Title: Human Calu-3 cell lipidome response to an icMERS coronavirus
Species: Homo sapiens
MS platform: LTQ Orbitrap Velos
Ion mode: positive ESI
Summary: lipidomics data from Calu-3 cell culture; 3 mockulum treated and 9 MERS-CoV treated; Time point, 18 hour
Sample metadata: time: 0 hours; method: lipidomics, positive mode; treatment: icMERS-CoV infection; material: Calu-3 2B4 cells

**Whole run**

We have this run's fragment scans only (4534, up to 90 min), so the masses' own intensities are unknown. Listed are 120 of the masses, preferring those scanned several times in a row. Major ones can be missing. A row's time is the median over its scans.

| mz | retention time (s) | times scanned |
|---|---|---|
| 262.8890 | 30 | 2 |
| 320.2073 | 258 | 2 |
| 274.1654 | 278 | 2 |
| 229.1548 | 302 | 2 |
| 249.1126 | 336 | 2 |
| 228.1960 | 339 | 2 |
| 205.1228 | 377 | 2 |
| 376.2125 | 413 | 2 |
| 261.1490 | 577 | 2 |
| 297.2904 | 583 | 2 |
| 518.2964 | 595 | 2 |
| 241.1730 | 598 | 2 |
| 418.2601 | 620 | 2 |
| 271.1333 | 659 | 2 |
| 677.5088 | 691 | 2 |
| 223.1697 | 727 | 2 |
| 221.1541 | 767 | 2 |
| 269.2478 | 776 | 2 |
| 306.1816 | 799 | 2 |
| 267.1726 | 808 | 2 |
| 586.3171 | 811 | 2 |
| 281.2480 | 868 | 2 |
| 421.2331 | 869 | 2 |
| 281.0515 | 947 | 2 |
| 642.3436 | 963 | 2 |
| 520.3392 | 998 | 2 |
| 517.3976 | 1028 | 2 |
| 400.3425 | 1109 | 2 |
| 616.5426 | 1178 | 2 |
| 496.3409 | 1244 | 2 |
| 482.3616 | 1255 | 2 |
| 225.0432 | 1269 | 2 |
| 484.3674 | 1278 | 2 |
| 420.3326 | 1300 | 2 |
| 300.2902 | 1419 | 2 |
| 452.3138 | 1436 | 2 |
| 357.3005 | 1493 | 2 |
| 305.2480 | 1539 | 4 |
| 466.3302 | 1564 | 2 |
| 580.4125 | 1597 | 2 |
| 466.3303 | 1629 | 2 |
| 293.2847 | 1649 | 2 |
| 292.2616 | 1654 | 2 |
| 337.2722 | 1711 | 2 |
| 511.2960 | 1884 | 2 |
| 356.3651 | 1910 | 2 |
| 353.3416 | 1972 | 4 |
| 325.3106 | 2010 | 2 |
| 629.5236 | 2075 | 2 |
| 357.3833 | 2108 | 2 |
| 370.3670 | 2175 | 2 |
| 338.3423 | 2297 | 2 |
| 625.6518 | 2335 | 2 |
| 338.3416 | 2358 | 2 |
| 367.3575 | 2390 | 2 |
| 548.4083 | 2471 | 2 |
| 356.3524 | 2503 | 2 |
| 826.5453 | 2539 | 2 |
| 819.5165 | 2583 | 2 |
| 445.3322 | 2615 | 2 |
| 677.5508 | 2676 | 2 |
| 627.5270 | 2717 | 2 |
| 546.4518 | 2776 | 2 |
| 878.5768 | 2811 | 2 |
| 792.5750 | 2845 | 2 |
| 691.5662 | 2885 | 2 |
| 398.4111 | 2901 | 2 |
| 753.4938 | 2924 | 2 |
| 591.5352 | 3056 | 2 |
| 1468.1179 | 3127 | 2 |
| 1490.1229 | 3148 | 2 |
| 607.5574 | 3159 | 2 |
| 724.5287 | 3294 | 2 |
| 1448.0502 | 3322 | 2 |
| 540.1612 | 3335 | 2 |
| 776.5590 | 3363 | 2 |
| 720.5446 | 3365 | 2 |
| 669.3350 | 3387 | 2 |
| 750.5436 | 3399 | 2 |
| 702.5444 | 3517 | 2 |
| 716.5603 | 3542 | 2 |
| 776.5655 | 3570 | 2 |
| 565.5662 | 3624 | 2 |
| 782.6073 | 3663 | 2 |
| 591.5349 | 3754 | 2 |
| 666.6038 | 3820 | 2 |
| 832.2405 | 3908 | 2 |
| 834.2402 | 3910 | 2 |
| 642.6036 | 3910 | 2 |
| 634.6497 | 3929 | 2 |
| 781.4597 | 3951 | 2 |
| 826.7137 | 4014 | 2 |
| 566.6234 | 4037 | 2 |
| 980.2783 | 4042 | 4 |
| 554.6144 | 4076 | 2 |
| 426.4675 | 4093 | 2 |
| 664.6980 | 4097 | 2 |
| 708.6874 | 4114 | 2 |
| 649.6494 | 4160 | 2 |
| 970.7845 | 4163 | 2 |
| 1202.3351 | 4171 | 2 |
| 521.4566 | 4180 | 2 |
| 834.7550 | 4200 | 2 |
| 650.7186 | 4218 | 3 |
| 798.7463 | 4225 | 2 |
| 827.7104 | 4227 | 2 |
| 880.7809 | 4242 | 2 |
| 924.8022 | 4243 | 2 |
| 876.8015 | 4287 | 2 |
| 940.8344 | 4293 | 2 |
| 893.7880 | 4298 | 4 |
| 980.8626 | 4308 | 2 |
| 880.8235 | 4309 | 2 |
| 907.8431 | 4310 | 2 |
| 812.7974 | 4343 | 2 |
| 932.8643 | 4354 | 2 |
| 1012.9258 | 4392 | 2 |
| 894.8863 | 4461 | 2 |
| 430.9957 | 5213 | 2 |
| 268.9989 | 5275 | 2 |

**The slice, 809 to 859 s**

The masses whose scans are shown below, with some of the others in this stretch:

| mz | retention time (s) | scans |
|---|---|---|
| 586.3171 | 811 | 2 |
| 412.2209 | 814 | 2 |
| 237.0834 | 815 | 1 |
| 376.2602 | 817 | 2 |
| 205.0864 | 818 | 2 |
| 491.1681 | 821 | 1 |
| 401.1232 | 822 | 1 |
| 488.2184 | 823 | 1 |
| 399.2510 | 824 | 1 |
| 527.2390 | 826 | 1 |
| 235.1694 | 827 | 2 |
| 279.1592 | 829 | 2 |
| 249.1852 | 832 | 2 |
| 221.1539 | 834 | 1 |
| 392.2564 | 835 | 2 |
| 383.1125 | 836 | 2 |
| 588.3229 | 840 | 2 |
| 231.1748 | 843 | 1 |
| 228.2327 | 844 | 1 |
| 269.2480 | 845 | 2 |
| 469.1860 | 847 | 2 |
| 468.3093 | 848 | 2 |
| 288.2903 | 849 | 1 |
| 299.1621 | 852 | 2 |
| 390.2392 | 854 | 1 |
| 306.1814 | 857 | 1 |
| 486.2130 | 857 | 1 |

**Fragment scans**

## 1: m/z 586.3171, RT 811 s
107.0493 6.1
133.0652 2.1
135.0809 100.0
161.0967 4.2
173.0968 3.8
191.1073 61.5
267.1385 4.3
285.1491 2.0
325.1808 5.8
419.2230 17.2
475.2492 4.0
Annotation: Tentatively CC(C)(c1ccc(O)cc1)c1ccc(OCC(O)COc2ccc(C(C)(C)c3ccc(OCC4CO4)cc3)cc2)cc1 (C36H40O6, [M+NH4]+). Confidence 0.57.
Structure candidates for C36H40O6 [M+NH4]+, most likely first: CC(C)(c1ccc(O)cc1)c1ccc(OCC(O)COc2ccc(C(C)(C)c3ccc(OCC4CO4)cc3)cc2)cc1: 0.57; CC1(C)c2ccc(cc2)OCC(O)COc2ccc(cc2)C(C)(C)c2ccc(cc2)OCC(O)COc2ccc1cc2: 0.12; other: 0.31
Annotated peaks: m/z 419.2230 C27H31O4+; m/z 325.1808 C21H25O3+; m/z 267.1385 C18H19O2+; m/z 191.1073 C12H15O2+; m/z 161.0967 C11H13O+; m/z 135.0809 C9H11O+; m/z 107.0493 C7H7O+

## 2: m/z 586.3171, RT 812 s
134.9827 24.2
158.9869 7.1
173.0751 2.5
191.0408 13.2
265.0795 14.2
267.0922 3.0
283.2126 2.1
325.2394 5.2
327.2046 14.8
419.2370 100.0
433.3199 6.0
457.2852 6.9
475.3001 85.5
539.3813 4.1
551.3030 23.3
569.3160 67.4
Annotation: The ion is C36H44NO6+. This scan alone may not settle the call. Confidence 0.96.
Annotated peaks: m/z 569.3160 C36H43NO5+•; m/z 551.3030 C36H41NO4+•; m/z 475.3001 C35H39O+; m/z 419.2370 C31H31O+; m/z 327.2046 C17H29NO5+•; m/z 325.2394 C19H33O4+

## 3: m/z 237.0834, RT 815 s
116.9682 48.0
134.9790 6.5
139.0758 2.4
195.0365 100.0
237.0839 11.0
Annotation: Reads as inorganic or metal-containing ion. Confidence 0.93.

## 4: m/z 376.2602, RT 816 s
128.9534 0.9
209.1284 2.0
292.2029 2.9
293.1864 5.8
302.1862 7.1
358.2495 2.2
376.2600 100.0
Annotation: Tentatively CC(C)(C)C(=O)Nc1cc(NC(=O)C(C)(C)C)cc(NC(=O)C(C)(C)C)c1 or a related isomer (C21H33N3O3, [M+H]+). Confidence 0.52.
Structure candidates for C21H33N3O3 [M+H]+, most likely first: CC(C)(C)C(=O)Nc1cc(NC(=O)C(C)(C)C)cc(NC(=O)C(C)(C)C)c1: 0.44; other: 0.56
Annotated peaks: m/z 376.2600 C21H34N3O3+ precursor; m/z 358.2495 C21H32N3O2+; m/z 302.1862 C17H24N3O2+; m/z 293.1864 C16H25N2O3+; m/z 292.2029 C16H26N3O2+; m/z 209.1284 C11H17N2O2+

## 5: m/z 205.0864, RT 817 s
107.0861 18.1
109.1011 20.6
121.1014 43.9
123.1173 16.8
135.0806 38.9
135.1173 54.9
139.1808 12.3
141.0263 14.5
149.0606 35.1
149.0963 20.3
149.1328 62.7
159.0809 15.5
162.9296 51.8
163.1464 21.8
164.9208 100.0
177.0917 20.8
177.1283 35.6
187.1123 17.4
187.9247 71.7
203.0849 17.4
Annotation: The ion is C12H13O3+. This scan alone may not settle the call.

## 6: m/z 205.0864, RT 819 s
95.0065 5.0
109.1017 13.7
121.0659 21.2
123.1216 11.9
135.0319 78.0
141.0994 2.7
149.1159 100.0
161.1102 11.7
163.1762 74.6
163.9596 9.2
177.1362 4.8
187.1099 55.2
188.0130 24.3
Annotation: The ion is C12H13O3+. This scan alone may not settle the call. Some main peaks are unassigned, so the spectrum may be mixed.

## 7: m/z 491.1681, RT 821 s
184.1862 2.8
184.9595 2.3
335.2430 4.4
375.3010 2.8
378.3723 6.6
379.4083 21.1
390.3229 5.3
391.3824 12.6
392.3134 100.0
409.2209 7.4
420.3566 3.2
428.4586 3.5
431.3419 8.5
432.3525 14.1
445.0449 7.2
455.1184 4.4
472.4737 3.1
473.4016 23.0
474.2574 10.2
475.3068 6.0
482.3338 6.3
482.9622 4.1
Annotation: Best ion formula, uncertain: C26H28NaO8+. Another ion of the same compound would help confirm this.

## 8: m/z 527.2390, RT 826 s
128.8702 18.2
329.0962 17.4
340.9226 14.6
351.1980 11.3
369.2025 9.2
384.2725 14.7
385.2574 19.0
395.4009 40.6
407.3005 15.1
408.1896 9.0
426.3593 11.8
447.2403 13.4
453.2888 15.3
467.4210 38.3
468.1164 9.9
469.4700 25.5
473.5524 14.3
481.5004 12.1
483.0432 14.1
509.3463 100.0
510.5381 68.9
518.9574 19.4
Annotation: Best ion formula, uncertain: C28H35N2O8+. Another ion of the same compound would help confirm this. Some main peaks are unassigned, so the spectrum may be mixed.

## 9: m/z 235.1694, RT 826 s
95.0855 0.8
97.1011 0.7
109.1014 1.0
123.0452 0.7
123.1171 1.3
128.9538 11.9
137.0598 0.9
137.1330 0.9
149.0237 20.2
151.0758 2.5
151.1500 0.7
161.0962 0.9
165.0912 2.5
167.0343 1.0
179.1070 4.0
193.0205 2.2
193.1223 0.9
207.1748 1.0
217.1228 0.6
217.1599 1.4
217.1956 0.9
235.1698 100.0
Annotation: The ion is C15H23O2+.

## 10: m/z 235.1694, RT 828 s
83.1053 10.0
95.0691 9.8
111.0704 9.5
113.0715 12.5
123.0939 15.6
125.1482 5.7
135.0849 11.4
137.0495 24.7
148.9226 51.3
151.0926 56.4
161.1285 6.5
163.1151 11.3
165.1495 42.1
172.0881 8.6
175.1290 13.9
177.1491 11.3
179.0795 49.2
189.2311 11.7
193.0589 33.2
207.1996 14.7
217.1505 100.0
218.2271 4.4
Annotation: The ion is C15H23O2+. This scan alone may not settle the call. Some main peaks are unassigned, so the spectrum may be mixed.

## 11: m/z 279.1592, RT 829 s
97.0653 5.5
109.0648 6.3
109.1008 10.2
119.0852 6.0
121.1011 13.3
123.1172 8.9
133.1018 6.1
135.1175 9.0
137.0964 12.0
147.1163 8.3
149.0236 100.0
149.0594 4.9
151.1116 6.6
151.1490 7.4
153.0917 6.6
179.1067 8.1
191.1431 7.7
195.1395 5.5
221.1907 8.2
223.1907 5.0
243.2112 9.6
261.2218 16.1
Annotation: Likely formula C16H22O4 ([M+H]+, ion C16H23O4+). Confidence 1.00.
Structure candidates for C16H22O4 [M+H]+, most likely first: Dibutyl phthalate, CCCCOC(=O)c1ccccc1C(=O)OCCCC: 0.28; Diisobutyl phthalate, CC(C)COC(=O)c1ccccc1C(=O)OCC(C)C: 0.15; Octyl hydrogen phthalate, CCCCCCCCOC(=O)c1ccccc1C(=O)O: 0.07; MEHP, CCCCC(CC)COC(=O)c1ccccc1C(=O)O: 0.05; Di-tert-butyl phthalate, CC(C)(C)OC(=O)c1ccccc1C(=O)OC(C)(C)C: 0.04; other: 0.41
Annotated peaks: m/z 191.1431 C13H19O+; m/z 179.1067 C11H15O2+; m/z 153.0917 C9H13O2+; m/z 151.1490 C11H19+; m/z 151.1116 C10H15O+; m/z 149.0594 C9H9O2+; m/z 149.0236 C8H5O3+; m/z 147.1163 C11H15+; m/z 137.0964 C9H13O+; m/z 135.1175 C10H15+; m/z 133.1018 C10H13+; m/z 123.1172 C9H15+; m/z 121.1011 C9H13+; m/z 119.0852 C9H11+; m/z 109.1008 C8H13+; m/z 109.0648 C7H9O+; m/z 97.0653 C6H9O+

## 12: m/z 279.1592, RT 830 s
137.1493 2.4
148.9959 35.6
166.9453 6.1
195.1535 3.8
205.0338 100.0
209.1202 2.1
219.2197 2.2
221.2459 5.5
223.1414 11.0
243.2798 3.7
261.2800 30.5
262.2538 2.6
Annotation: The ion is C16H23O4+. This scan alone may not settle the call. Some main peaks are unassigned, so the spectrum may be mixed.

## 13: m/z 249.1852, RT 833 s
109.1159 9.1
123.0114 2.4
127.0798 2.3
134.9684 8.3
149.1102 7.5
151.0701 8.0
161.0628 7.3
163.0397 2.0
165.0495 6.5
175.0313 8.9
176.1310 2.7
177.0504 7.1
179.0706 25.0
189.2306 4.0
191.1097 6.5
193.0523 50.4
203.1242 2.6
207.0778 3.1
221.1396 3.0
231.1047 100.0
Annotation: The ion is C16H25O2+. This scan alone may not settle the call. Some main peaks are unassigned, so the spectrum may be mixed.

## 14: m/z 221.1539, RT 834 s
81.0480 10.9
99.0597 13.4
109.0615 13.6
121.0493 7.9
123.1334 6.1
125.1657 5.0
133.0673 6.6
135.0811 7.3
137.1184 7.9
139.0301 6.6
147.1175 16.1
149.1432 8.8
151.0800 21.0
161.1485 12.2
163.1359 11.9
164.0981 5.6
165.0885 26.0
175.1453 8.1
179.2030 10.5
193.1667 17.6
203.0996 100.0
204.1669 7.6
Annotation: Best ion formula, uncertain: C14H21O2+. Some main peaks are unassigned, so the spectrum may be mixed.

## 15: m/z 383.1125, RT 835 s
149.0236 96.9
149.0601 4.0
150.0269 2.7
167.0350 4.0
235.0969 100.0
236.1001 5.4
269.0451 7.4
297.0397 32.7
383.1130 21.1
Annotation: Best ion formula, uncertain: C21H19O7+. Confidence 0.64.
Annotated peaks: m/z 383.1130 C21H19O7+ precursor; m/z 297.0397 C16H9O6+; m/z 269.0451 C15H9O5+; m/z 235.0969 C13H15O4+; m/z 149.0236 C8H5O3+

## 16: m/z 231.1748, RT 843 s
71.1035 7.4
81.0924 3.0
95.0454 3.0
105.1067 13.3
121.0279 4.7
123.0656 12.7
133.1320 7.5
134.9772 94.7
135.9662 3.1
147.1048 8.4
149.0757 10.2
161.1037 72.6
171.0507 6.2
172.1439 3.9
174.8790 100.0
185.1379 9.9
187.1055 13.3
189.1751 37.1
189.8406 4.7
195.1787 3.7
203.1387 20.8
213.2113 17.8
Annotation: The ion is C16H23O+. This scan alone may not settle the call. Some main peaks are unassigned, so the spectrum may be mixed.

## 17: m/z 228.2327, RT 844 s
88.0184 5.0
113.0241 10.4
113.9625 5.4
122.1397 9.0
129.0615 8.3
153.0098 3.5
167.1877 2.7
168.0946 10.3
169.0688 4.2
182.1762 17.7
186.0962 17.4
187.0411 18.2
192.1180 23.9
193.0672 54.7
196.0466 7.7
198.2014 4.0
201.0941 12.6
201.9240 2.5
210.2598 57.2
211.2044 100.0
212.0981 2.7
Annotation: Best ion formula, uncertain: C14H30NO+. This scan alone may not settle the call. Some main peaks are unassigned, so the spectrum may be mixed.

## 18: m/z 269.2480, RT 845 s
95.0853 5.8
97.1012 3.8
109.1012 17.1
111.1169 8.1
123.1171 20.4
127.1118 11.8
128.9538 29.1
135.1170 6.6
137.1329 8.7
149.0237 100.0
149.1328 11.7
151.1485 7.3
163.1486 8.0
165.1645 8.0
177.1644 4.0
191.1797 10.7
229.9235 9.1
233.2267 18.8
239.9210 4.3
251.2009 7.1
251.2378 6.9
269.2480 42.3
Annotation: Best ion formula, uncertain: C17H33O2+.

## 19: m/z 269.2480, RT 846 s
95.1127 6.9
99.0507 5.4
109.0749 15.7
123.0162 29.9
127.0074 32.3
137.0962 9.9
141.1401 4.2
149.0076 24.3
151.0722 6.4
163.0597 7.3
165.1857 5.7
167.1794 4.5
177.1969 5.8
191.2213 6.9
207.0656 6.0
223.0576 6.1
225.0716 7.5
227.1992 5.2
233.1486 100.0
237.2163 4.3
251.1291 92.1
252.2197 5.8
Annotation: The ion is C17H33O2+. This scan alone may not settle the call. Some main peaks are unassigned, so the spectrum may be mixed.

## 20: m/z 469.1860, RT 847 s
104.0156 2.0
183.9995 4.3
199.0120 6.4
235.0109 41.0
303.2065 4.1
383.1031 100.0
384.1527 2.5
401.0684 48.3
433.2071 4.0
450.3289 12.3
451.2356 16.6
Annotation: Best ion formula, uncertain: C26H29O8+. This scan alone may not settle the call. Some main peaks are unassigned, so the spectrum may be mixed.

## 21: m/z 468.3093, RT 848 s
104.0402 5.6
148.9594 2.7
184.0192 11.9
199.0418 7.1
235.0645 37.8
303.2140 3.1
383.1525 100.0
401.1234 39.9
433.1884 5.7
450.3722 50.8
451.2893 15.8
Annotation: Best ion formula, uncertain: C22H47NO7P+. This scan alone may not settle the call. Some main peaks are unassigned, so the spectrum may be mixed.

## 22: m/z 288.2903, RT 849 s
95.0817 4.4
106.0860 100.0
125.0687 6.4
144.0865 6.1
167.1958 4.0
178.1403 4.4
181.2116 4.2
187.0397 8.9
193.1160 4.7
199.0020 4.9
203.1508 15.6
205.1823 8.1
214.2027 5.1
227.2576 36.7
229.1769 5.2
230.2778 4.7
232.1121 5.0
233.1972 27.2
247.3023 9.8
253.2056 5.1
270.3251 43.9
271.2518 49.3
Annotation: The ion is C17H38NO2+.

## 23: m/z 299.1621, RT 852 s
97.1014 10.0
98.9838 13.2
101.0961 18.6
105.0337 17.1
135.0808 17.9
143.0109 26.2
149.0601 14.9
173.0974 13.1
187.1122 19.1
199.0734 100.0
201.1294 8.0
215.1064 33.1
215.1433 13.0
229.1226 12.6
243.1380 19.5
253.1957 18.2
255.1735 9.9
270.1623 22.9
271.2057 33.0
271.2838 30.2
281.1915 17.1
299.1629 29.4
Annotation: The ion is C12H28O6P+. This scan alone may not settle the call.

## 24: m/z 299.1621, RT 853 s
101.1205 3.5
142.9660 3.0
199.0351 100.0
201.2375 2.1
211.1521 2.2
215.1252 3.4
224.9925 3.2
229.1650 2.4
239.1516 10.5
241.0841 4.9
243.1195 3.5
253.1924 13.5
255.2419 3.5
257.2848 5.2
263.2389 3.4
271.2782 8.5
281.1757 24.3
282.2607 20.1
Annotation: The ion is C12H28O6P+. This scan alone may not settle the call.

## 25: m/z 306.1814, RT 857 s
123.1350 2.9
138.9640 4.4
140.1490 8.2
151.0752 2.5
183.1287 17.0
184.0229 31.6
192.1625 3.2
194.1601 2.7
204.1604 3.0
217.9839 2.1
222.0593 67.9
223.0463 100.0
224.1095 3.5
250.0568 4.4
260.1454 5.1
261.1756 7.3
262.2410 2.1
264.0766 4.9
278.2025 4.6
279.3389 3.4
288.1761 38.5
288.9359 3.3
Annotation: Best ion formula, uncertain: C16H24N3O3+. This scan alone may not settle the call.

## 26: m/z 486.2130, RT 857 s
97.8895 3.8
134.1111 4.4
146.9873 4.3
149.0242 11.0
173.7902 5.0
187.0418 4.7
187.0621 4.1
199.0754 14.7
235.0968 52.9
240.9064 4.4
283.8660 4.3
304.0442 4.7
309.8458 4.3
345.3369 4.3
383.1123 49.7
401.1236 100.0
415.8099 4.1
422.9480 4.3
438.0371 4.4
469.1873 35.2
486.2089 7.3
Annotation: Best ion formula, uncertain: C26H32NO8+. Confidence 0.81.
Annotated peaks: m/z 486.2089 C26H32NO8+ precursor; m/z 469.1873 C26H29O8+; m/z 401.1236 C21H21O8+; m/z 383.1123 C21H19O7+; m/z 235.0968 C13H15O4+; m/z 199.0754 C13H11O2+; m/z 149.0242 C8H5O3+

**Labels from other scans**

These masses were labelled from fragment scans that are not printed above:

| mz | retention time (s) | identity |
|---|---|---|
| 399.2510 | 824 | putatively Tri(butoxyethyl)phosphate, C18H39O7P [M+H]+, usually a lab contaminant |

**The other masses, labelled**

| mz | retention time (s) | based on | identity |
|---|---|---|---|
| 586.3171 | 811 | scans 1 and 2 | tentatively CC(C)(c1ccc(O)cc1)c1ccc(OCC(O)COc2ccc(C(C)(C)c3ccc(OCC4CO4)cc3)cc2)cc1, C36H40O6 [M+NH4]+, usually a lab contaminant |
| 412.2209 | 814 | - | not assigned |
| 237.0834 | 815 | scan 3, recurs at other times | probably an inorganic or metal-containing ion (perhaps background, or a peak's tail) |
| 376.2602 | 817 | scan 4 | tentatively CC(C)(C)C(=O)Nc1cc(NC(=O)C(C)(C)C)cc(NC(=O)C(C)(C)C)c1 or an isomer, C21H33N3O3 [M+H]+, usually a lab contaminant |
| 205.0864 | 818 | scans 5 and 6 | probably C12H13O3+ |
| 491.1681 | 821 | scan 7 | tentatively C26H28NaO8+ |
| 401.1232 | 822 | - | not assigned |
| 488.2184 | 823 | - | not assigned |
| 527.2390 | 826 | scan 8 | tentatively C28H35N2O8+ (the spectrum may be mixed) |
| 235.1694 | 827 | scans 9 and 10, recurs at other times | probably C15H23O2+ (perhaps background, or a peak's tail) |
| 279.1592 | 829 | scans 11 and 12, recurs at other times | probably C16H22O4 [M+H]+ (perhaps background, or a peak's tail) |
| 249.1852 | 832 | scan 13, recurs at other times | probably C16H25O2+ (the spectrum may be mixed) (perhaps background, or a peak's tail) |
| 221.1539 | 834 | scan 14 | tentatively C14H21O2+ (the spectrum may be mixed) |
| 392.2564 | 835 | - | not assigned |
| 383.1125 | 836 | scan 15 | tentatively C21H19O7+ |
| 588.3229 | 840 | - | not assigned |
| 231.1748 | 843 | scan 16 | probably C16H23O+ (the spectrum may be mixed) |
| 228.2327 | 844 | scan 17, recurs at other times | tentatively C14H30NO+ (the spectrum may be mixed) (perhaps background, or a peak's tail) |
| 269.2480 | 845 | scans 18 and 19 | tentatively C17H33O2+ |
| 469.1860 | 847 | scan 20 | tentatively C26H29O8+ (the spectrum may be mixed) |
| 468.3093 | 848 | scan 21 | tentatively C22H47NO7P+ (the spectrum may be mixed) |
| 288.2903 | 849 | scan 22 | probably C17H38NO2+ |
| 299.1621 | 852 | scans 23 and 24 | probably C12H28O6P+ |
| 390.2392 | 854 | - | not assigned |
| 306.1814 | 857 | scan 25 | tentatively C16H24N3O3+ |
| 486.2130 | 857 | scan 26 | tentatively C26H32NO8+ |